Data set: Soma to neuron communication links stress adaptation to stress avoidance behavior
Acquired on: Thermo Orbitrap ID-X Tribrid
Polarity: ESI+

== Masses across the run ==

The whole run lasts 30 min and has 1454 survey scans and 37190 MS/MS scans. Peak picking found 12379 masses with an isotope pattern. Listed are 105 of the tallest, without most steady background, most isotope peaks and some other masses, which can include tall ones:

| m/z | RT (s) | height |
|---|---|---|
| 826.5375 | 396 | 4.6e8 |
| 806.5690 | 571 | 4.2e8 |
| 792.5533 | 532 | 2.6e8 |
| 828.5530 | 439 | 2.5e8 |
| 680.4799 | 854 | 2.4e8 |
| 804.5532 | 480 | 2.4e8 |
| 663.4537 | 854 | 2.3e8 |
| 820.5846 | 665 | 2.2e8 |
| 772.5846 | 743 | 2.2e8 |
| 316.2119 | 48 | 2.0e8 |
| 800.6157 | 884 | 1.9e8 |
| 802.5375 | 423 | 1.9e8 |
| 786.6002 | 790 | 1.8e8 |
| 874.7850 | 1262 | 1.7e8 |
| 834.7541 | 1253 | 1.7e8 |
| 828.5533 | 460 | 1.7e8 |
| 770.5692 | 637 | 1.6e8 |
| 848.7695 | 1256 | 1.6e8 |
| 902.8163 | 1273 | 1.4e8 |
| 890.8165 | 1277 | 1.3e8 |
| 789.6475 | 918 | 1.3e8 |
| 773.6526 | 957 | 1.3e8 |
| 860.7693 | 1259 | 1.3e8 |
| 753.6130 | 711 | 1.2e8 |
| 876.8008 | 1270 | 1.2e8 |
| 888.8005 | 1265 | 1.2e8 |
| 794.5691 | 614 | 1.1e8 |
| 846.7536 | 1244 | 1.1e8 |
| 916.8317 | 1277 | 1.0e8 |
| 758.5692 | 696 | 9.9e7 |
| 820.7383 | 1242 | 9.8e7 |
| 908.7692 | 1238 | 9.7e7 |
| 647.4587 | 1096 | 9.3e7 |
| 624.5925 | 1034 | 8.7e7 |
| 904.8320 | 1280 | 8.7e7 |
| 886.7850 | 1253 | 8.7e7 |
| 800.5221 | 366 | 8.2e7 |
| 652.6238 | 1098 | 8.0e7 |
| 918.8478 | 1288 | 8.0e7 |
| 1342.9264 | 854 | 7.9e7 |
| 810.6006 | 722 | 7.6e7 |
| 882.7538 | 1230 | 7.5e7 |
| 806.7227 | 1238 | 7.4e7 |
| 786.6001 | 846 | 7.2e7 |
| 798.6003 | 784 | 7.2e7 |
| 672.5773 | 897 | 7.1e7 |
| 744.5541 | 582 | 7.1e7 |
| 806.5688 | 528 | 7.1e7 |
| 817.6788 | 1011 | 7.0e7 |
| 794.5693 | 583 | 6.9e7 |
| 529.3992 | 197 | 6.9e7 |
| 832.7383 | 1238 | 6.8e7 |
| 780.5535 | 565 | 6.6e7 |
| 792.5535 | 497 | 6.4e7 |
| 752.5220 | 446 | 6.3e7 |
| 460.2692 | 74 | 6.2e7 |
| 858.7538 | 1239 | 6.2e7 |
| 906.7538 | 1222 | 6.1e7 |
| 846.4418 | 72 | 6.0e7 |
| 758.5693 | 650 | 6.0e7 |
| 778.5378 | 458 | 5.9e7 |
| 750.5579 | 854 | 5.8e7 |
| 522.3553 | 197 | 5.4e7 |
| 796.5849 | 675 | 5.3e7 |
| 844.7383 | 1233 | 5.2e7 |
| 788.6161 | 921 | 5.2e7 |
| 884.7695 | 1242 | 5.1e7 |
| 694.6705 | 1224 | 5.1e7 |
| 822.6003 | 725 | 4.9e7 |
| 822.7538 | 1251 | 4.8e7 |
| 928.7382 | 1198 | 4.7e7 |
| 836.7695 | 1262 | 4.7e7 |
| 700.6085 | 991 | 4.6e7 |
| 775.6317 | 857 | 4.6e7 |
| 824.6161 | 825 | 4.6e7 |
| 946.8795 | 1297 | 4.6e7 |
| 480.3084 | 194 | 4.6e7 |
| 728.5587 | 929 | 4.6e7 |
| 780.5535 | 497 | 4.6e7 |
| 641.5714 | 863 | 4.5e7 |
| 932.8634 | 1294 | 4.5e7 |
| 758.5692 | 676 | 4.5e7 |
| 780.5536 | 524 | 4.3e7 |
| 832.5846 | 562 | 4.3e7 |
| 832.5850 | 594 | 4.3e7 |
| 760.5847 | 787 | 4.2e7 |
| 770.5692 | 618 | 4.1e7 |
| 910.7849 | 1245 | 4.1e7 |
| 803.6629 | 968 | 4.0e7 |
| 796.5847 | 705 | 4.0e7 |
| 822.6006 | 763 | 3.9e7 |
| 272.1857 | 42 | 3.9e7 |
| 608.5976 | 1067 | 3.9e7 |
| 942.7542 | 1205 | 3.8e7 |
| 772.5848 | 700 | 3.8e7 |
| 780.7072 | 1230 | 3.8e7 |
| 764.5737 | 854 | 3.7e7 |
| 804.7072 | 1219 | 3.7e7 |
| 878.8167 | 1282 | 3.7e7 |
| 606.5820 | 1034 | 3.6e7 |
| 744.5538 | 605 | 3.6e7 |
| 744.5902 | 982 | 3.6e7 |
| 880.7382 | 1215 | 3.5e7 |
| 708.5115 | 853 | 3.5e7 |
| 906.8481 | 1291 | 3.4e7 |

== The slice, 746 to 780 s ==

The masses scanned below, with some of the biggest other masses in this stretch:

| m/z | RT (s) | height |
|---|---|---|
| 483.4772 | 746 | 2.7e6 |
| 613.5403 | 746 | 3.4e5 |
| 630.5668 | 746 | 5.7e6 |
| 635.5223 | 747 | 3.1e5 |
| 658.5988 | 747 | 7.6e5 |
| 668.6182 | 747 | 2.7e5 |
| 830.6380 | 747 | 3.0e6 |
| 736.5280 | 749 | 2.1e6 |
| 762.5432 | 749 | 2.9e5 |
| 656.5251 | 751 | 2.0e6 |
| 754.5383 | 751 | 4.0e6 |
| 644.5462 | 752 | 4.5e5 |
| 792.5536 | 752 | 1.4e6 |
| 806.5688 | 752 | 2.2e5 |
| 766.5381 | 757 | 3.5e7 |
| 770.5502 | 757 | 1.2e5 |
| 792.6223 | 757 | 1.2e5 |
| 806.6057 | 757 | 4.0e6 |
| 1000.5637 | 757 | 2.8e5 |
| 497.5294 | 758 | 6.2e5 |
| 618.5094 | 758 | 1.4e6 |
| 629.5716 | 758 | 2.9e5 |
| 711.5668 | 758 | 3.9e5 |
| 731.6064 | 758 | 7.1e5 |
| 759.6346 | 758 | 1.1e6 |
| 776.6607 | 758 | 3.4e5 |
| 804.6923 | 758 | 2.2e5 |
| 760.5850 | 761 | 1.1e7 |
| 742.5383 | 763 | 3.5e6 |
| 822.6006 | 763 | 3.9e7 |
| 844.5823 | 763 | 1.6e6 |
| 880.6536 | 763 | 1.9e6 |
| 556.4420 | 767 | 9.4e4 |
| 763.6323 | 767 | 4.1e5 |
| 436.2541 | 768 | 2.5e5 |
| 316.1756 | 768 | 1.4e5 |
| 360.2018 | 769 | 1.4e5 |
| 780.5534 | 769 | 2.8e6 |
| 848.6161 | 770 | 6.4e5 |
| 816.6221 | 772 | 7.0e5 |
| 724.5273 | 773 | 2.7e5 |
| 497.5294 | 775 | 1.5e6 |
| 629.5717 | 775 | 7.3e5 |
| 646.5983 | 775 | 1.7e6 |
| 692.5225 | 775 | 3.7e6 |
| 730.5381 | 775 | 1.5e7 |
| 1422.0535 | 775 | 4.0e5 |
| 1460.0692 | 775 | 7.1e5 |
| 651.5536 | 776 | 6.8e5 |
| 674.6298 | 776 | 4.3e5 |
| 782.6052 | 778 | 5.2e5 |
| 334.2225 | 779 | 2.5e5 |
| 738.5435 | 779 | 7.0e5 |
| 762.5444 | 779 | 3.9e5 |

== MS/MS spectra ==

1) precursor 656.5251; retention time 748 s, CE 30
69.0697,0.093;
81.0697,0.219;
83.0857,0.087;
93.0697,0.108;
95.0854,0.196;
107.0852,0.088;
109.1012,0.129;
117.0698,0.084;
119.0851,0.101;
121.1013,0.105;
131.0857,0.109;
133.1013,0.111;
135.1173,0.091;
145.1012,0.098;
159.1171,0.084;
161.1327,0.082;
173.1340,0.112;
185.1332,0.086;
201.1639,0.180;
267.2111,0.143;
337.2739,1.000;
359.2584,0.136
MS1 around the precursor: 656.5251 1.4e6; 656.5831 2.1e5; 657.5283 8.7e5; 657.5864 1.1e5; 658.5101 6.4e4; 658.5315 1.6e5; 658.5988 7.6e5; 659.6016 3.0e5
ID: Tentative: DG 18:2_20:5 (C41H66O5, [M+NH4]+). (diacylglycerol).
Peak formulas, by exact mass:
359.2584: C23H35O3+
337.2739: C21H37O3+
267.2111: C20H27+
201.1639: C15H21+
161.1327: C12H17+
159.1171: C12H15+
145.1012: C11H13+
135.1173: C10H15+
133.1013: C10H13+
131.0857: C10H11+
121.1013: C9H13+
119.0851: C9H11+
117.0698: C9H9+
109.1012: C8H13+
107.0852: C8H11+
95.0854: C7H11+
93.0697: C7H9+

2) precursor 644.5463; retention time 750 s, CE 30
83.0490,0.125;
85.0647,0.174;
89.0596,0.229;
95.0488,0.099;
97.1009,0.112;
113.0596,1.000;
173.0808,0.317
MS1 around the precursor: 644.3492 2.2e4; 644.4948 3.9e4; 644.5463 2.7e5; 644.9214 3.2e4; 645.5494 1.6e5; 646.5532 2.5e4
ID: Best ion formula, uncertain: C37H74NO7+.
Peak formulas, by exact mass:
173.0808: C8H13O4+
113.0596: C6H9O2+
97.1009: C7H13+
95.0488: C6H7O+
85.0647: C5H9O+
83.0490: C5H7O+

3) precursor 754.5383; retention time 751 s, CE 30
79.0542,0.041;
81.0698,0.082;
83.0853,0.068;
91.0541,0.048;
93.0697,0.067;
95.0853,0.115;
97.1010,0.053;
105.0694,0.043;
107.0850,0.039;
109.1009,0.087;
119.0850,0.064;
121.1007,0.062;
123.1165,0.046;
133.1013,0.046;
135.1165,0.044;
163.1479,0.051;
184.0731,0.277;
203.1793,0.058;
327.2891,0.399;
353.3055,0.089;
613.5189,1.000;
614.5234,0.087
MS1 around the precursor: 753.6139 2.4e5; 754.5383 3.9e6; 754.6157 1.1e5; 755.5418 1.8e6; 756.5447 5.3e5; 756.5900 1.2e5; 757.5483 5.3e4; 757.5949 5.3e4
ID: The ion is C42H77NO8P+. Likely class: Glycerophospholipids.
Peak formulas, by exact mass:
613.5189: C40H69O4+
327.2891: C20H39O3+
203.1793: C15H23+
184.0731: C5H15NO4P+
163.1479: C12H19+
135.1165: C10H15+
133.1013: C10H13+
123.1165: C9H15+
121.1007: C9H13+
119.0850: C9H11+
109.1009: C8H13+
105.0694: C8H9+
97.1010: C7H13+
95.0853: C7H11+
93.0697: C7H9+
91.0541: C7H7+
83.0853: C6H11+
81.0698: C6H9+
79.0542: C6H7+

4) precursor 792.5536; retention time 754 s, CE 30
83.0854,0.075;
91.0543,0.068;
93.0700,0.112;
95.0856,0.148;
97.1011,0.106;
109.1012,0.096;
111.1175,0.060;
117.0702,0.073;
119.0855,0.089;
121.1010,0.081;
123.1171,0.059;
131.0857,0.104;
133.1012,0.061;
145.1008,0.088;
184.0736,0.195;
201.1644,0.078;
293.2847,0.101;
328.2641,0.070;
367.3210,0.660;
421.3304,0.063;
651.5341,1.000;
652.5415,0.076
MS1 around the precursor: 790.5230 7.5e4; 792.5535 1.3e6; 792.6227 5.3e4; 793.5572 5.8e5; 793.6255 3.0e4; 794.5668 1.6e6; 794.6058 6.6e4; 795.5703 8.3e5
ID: The ion is C45H79NO8P+. Likely class: Glycerophospholipids.
Peak formulas, by exact mass:
652.5415: C39H75NO4P+
651.5341: C43H71O4+
421.3304: C26H45O4+
367.3210: C23H43O3+
201.1644: C15H21+
184.0736: C5H15NO4P+
145.1008: C11H13+
133.1012: C10H13+
131.0857: C10H11+
123.1171: C9H15+
121.1010: C9H13+
119.0855: C9H11+
117.0702: C9H9+
111.1175: C8H15+
109.1012: C8H13+
97.1011: C7H13+
95.0856: C7H11+
93.0700: C7H9+
91.0543: C7H7+
83.0854: C6H11+

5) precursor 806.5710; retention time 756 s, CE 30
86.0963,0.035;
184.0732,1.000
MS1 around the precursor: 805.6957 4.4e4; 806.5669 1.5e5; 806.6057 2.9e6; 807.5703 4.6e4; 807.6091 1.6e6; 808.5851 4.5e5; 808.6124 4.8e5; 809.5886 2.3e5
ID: Lipid PC 38:6 (C46H80NO8P, [M+H]+); chains and positions are not fixed.
Peak formulas, by exact mass:
184.0732: C5H15NO4P+

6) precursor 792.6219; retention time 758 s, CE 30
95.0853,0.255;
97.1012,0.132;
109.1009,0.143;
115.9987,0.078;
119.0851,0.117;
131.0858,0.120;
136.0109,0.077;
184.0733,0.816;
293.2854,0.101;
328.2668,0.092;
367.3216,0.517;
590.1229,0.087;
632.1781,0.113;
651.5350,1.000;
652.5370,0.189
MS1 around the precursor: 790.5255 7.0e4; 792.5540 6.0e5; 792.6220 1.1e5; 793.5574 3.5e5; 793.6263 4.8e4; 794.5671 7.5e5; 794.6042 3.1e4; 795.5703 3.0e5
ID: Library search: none. No confident formula. Fragments with one fitting formula: 131.0858 C10H11+, 119.0851 C9H11+, 109.1009 C8H13+, 97.1012 C7H13+, 95.0853 C7H11+. The spectrum may be mixed.

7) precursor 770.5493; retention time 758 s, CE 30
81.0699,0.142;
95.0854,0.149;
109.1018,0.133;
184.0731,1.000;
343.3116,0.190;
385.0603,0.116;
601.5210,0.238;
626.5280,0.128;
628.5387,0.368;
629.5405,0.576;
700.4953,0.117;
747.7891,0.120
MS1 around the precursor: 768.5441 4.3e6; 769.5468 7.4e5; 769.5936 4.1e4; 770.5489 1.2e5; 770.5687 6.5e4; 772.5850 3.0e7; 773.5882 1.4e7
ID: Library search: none. No confident formula. Fragments with one fitting formula: 95.0854 C7H11+, 81.0699 C6H9+.

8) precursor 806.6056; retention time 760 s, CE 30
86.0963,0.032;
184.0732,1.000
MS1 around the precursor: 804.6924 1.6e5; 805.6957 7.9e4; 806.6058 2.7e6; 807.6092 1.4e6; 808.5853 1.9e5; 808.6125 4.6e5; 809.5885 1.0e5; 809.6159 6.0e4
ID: Ion C47H85NO7P+, likely [M+H]+ of C47H84NO7P; structure open.
Peak formulas, by exact mass:
184.0732: C5H15NO4P+

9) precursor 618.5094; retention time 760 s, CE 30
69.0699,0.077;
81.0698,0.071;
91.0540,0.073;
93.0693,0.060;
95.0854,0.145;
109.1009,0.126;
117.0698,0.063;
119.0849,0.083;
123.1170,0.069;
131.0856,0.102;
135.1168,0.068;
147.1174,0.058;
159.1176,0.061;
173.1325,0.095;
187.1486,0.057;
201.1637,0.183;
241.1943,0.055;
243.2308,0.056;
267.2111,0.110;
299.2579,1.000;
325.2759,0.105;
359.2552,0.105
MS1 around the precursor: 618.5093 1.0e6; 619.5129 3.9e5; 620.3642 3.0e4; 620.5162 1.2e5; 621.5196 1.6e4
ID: Best ion formula, uncertain: C38H68NO5+.
Peak formulas, by exact mass:
325.2759: C23H35N+•
299.2579: C18H35O3+
267.2111: C20H27+
243.2308: C15H31O2+
241.1943: C18H25+
201.1637: C15H21+
187.1486: C14H19+
173.1325: C13H17+
147.1174: C11H15+
135.1168: C10H15+
131.0856: C10H11+
123.1170: C9H15+
119.0849: C9H11+
117.0698: C9H9+
109.1009: C8H13+
95.0854: C7H11+
93.0693: C7H9+
91.0540: C7H7+
81.0698: C6H9+
69.0699: C5H9+

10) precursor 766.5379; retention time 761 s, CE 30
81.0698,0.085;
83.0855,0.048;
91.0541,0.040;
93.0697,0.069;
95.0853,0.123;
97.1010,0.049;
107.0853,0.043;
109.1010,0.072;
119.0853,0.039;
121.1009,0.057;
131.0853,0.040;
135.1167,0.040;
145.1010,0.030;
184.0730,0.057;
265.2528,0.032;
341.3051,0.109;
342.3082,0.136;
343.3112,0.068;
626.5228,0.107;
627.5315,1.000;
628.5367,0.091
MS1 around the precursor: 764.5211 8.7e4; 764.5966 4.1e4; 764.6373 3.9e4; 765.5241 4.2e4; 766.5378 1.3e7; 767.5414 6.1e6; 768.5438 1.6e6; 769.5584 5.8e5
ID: The ion is C43H77NO8P+.

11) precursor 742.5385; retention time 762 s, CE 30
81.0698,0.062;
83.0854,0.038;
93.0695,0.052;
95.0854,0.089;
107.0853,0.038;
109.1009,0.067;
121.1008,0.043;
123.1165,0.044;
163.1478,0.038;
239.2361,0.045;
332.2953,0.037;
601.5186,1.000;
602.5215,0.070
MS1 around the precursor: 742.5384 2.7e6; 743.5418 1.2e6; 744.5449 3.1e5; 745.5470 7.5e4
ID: Lipid: PE 36:3 (C41H76NO8P, [M+H]+).
Peak formulas, by exact mass:
601.5186: C39H69O4+
239.2361: C16H31O+
123.1165: C9H15+
121.1008: C9H13+
109.1009: C8H13+
95.0854: C7H11+
93.0695: C7H9+
81.0698: C6H9+

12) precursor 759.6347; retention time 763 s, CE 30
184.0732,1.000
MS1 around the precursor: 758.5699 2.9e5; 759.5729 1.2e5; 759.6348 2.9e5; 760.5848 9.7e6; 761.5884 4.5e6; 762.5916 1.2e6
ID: Ion C43H88N2O6P+, likely [M+H]+ of C43H87N2O6P; structure open. Likely class: Sphingolipids.
Peak formulas, by exact mass:
184.0732: C5H15NO4P+

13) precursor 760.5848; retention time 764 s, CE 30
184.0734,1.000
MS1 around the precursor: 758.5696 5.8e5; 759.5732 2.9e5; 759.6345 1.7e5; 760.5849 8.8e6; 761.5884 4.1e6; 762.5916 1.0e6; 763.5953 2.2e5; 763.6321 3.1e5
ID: Ion C42H83NO8P+, likely [M+H]+ of C42H82NO8P; structure open. Likely class: Glycerophospholipids.
Peak formulas, by exact mass:
184.0734: C5H15NO4P+

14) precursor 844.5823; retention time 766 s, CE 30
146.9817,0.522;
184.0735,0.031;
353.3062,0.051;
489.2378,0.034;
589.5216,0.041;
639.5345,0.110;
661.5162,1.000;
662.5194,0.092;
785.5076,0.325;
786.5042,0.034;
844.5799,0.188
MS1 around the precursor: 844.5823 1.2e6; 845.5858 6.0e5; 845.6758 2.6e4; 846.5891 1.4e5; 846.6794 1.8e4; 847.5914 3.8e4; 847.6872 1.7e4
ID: Ion C47H84NNaO8P+, likely [M+Na]+ of C47H84NO8P; structure open.
Peak formulas, by exact mass:
844.5799: precursor
785.5076: C44H75NaO8P+ (C3H9N lost)
639.5345: C42H71O4+
146.9817: C2H5NaO4P+

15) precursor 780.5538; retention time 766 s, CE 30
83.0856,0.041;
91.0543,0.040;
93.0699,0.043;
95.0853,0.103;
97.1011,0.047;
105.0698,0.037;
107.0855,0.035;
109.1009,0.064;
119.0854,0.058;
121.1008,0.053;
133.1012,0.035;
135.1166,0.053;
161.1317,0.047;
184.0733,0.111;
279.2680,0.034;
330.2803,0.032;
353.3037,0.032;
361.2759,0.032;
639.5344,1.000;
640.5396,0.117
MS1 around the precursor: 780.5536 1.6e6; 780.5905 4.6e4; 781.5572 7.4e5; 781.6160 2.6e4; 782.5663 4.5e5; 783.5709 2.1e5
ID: The ion is C44H79NO8P+. Likely class: Glycerophospholipids.
Peak formulas, by exact mass:
639.5344: C42H71O4+
184.0733: C5H15NO4P+
161.1317: C12H17+
135.1166: C10H15+
121.1008: C9H13+
119.0854: C9H11+
109.1009: C8H13+
97.1011: C7H13+
95.0853: C7H11+
93.0699: C7H9+
91.0543: C7H7+
83.0856: C6H11+

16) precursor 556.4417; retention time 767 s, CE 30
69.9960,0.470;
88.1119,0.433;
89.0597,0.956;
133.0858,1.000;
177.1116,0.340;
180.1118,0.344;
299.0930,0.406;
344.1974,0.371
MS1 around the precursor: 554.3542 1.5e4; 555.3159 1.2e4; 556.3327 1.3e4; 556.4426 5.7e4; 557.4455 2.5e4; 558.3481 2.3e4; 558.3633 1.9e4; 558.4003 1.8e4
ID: The ion is C28H62NO9+.
Peak formulas, by exact mass:
177.1116: C8H17O4+
133.0858: C6H13O3+
89.0597: C4H9O2+

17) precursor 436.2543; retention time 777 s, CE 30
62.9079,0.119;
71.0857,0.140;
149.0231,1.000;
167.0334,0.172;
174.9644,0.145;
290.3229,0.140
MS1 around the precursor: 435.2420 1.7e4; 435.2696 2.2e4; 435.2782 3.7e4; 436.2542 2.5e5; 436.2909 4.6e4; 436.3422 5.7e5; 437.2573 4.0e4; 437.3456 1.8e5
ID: Best ion formula, uncertain: C20H38NO9+. This ion alone may not settle the call. The spectrum may be mixed.
Peak formulas, by exact mass:
167.0334: C8H7O4+
149.0231: C8H5O3+
71.0857: C5H11+

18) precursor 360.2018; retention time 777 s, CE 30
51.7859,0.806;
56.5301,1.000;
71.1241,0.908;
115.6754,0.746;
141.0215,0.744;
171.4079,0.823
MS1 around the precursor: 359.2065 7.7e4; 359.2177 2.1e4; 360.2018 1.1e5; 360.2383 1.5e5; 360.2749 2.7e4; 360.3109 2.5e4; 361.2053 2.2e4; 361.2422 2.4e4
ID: The ion is C17H30NO7+. This ion alone may not settle the call. Some main peaks are unassigned, so the spectrum may be mixed. The spectrum may be mixed.

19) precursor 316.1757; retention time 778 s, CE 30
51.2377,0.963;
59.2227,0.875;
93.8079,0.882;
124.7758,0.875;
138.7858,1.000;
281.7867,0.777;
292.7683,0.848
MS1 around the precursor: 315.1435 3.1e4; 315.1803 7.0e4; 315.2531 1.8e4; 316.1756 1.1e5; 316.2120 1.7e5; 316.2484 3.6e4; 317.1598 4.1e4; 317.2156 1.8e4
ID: Best ion formula, uncertain: C15H26NO6+. This scan alone may not settle the call. Some main peaks are unassigned, so the spectrum may be mixed. The spectrum may be mixed.

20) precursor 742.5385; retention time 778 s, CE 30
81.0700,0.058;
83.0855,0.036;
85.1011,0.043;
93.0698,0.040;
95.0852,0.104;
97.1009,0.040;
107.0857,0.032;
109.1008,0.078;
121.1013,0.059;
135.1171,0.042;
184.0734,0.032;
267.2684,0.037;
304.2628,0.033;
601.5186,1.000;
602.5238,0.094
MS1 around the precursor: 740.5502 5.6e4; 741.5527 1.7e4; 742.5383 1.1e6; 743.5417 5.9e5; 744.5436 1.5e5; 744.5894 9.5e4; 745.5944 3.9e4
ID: [M+H]+ of PE 36:3, C41H76NO8P (rule-based lipid annotation).
Peak formulas, by exact mass:
601.5186: C39H69O4+
135.1171: C10H15+
121.1013: C9H13+
109.1008: C8H13+
97.1009: C7H13+
95.0852: C7H11+
93.0698: C7H9+
85.1011: C6H13+
81.0700: C6H9+

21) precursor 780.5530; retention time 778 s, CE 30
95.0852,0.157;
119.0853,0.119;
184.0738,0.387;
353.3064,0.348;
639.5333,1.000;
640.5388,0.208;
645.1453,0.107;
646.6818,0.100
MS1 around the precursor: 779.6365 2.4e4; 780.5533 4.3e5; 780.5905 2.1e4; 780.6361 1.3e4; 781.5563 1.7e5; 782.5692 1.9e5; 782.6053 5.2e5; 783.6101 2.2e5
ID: The ion is C44H79NO8P+.
Peak formulas, by exact mass:
639.5333: C42H71O4+
353.3064: C25H39N+•
184.0738: C5H15NO4P+
119.0853: C9H11+
95.0852: C7H11+

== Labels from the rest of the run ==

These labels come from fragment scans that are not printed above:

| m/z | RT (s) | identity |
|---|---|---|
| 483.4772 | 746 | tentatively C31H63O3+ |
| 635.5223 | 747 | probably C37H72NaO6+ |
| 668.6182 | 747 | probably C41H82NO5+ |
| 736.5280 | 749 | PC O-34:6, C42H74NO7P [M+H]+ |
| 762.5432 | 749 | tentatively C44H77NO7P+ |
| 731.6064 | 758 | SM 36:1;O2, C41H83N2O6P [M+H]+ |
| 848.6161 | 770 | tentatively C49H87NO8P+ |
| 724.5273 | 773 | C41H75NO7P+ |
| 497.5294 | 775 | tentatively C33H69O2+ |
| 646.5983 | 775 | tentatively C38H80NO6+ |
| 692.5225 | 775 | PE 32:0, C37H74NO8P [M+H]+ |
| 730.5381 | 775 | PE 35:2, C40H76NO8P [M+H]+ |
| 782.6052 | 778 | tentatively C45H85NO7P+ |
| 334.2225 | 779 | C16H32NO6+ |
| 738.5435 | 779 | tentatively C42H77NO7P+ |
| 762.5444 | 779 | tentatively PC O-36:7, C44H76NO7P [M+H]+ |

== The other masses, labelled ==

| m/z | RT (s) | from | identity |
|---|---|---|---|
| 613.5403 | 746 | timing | probably [M+H]+ of the molecule that gives 635.5223 (C37H72O6) |
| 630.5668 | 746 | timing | probably [M+NH4]+ of the molecule that gives 635.5223 (C37H72O6) |
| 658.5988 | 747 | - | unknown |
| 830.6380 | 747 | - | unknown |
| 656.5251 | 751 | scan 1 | tentatively DG 18:2_20:5 or an isomer, C41H66O5 [M+NH4]+ |
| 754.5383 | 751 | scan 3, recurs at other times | C42H77NO8P+ (perhaps background, or a peak's tail) |
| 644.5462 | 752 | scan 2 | tentatively C37H74NO7+ |
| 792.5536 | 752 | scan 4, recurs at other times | C45H79NO8P+ (perhaps background, or a peak's tail) |
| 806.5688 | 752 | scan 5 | PC 38:6, C46H80NO8P [M+H]+ |
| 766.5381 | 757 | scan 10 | probably C43H77NO8P+ |
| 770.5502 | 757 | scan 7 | unknown |
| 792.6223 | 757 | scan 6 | unknown |
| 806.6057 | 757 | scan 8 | probably C47H84NO7P [M+H]+ |
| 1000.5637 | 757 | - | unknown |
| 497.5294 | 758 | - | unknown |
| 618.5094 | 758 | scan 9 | tentatively C38H68NO5+ |
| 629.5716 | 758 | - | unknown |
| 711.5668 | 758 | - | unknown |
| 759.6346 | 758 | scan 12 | probably C43H87N2O6P [M+H]+ |
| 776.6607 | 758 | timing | probably [M+NH4]+ of the molecule that gives 759.6346 (C43H87N2O6P) |
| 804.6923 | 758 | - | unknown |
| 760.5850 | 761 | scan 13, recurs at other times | probably C42H82NO8P [M+H]+ (perhaps background, or a peak's tail) |
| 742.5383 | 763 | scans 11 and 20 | PE 36:3, C41H76NO8P [M+H]+ |
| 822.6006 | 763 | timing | probably [M+H]+ of the molecule that gives 844.5823 (C47H84NO8P) |
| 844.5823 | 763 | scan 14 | probably C47H84NO8P [M+Na]+ |
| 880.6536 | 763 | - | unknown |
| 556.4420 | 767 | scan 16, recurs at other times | C28H62NO9+ (perhaps background, or a peak's tail) |
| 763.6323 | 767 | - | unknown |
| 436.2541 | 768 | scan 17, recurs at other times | tentatively C20H38NO9+ (the spectrum may be mixed) (perhaps background, or a peak's tail) |
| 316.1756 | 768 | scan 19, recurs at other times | tentatively C15H26NO6+ (the spectrum may be mixed) (perhaps background, or a peak's tail) |
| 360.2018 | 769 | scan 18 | probably C17H30NO7+ (the spectrum may be mixed) |
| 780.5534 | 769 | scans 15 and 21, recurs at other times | C44H79NO8P+ (perhaps background, or a peak's tail) |
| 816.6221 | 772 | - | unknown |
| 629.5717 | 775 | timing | probably [M+H]+ of the molecule that gives 646.5983 (tentatively C38H76O6) |
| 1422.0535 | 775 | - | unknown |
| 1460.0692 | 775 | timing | probably [2M+H]+ of the molecule that gives 730.5381 (PE 35:2) |
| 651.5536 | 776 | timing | probably [M+Na]+ of the molecule that gives 646.5983 (tentatively C38H76O6) |
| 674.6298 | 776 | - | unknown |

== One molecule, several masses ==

- At 747 s, 3 masses probably come from one molecule, C37H72O6: 635.5223 [M+Na]+, 613.5403 [M+H]+ and 630.5668 [M+NH4]+.
- At 758 s, 2 masses probably come from one molecule, C43H87N2O6P: 759.6346 [M+H]+ and 776.6607 [M+NH4]+.
- At 763 s, 2 masses probably come from one molecule, C47H84NO8P: 844.5823 [M+Na]+ and 822.6006 [M+H]+.
- At 775 s, 2 masses probably come from one molecule, PE 35:2 (C40H76NO8P): 730.5381 [M+H]+ and 1460.0692 [2M+H]+.
- At 775 s, 3 masses probably come from one molecule, C38H76O6: 646.5983 [M+NH4]+, 629.5717 [M+H]+ and 651.5536 [M+Na]+.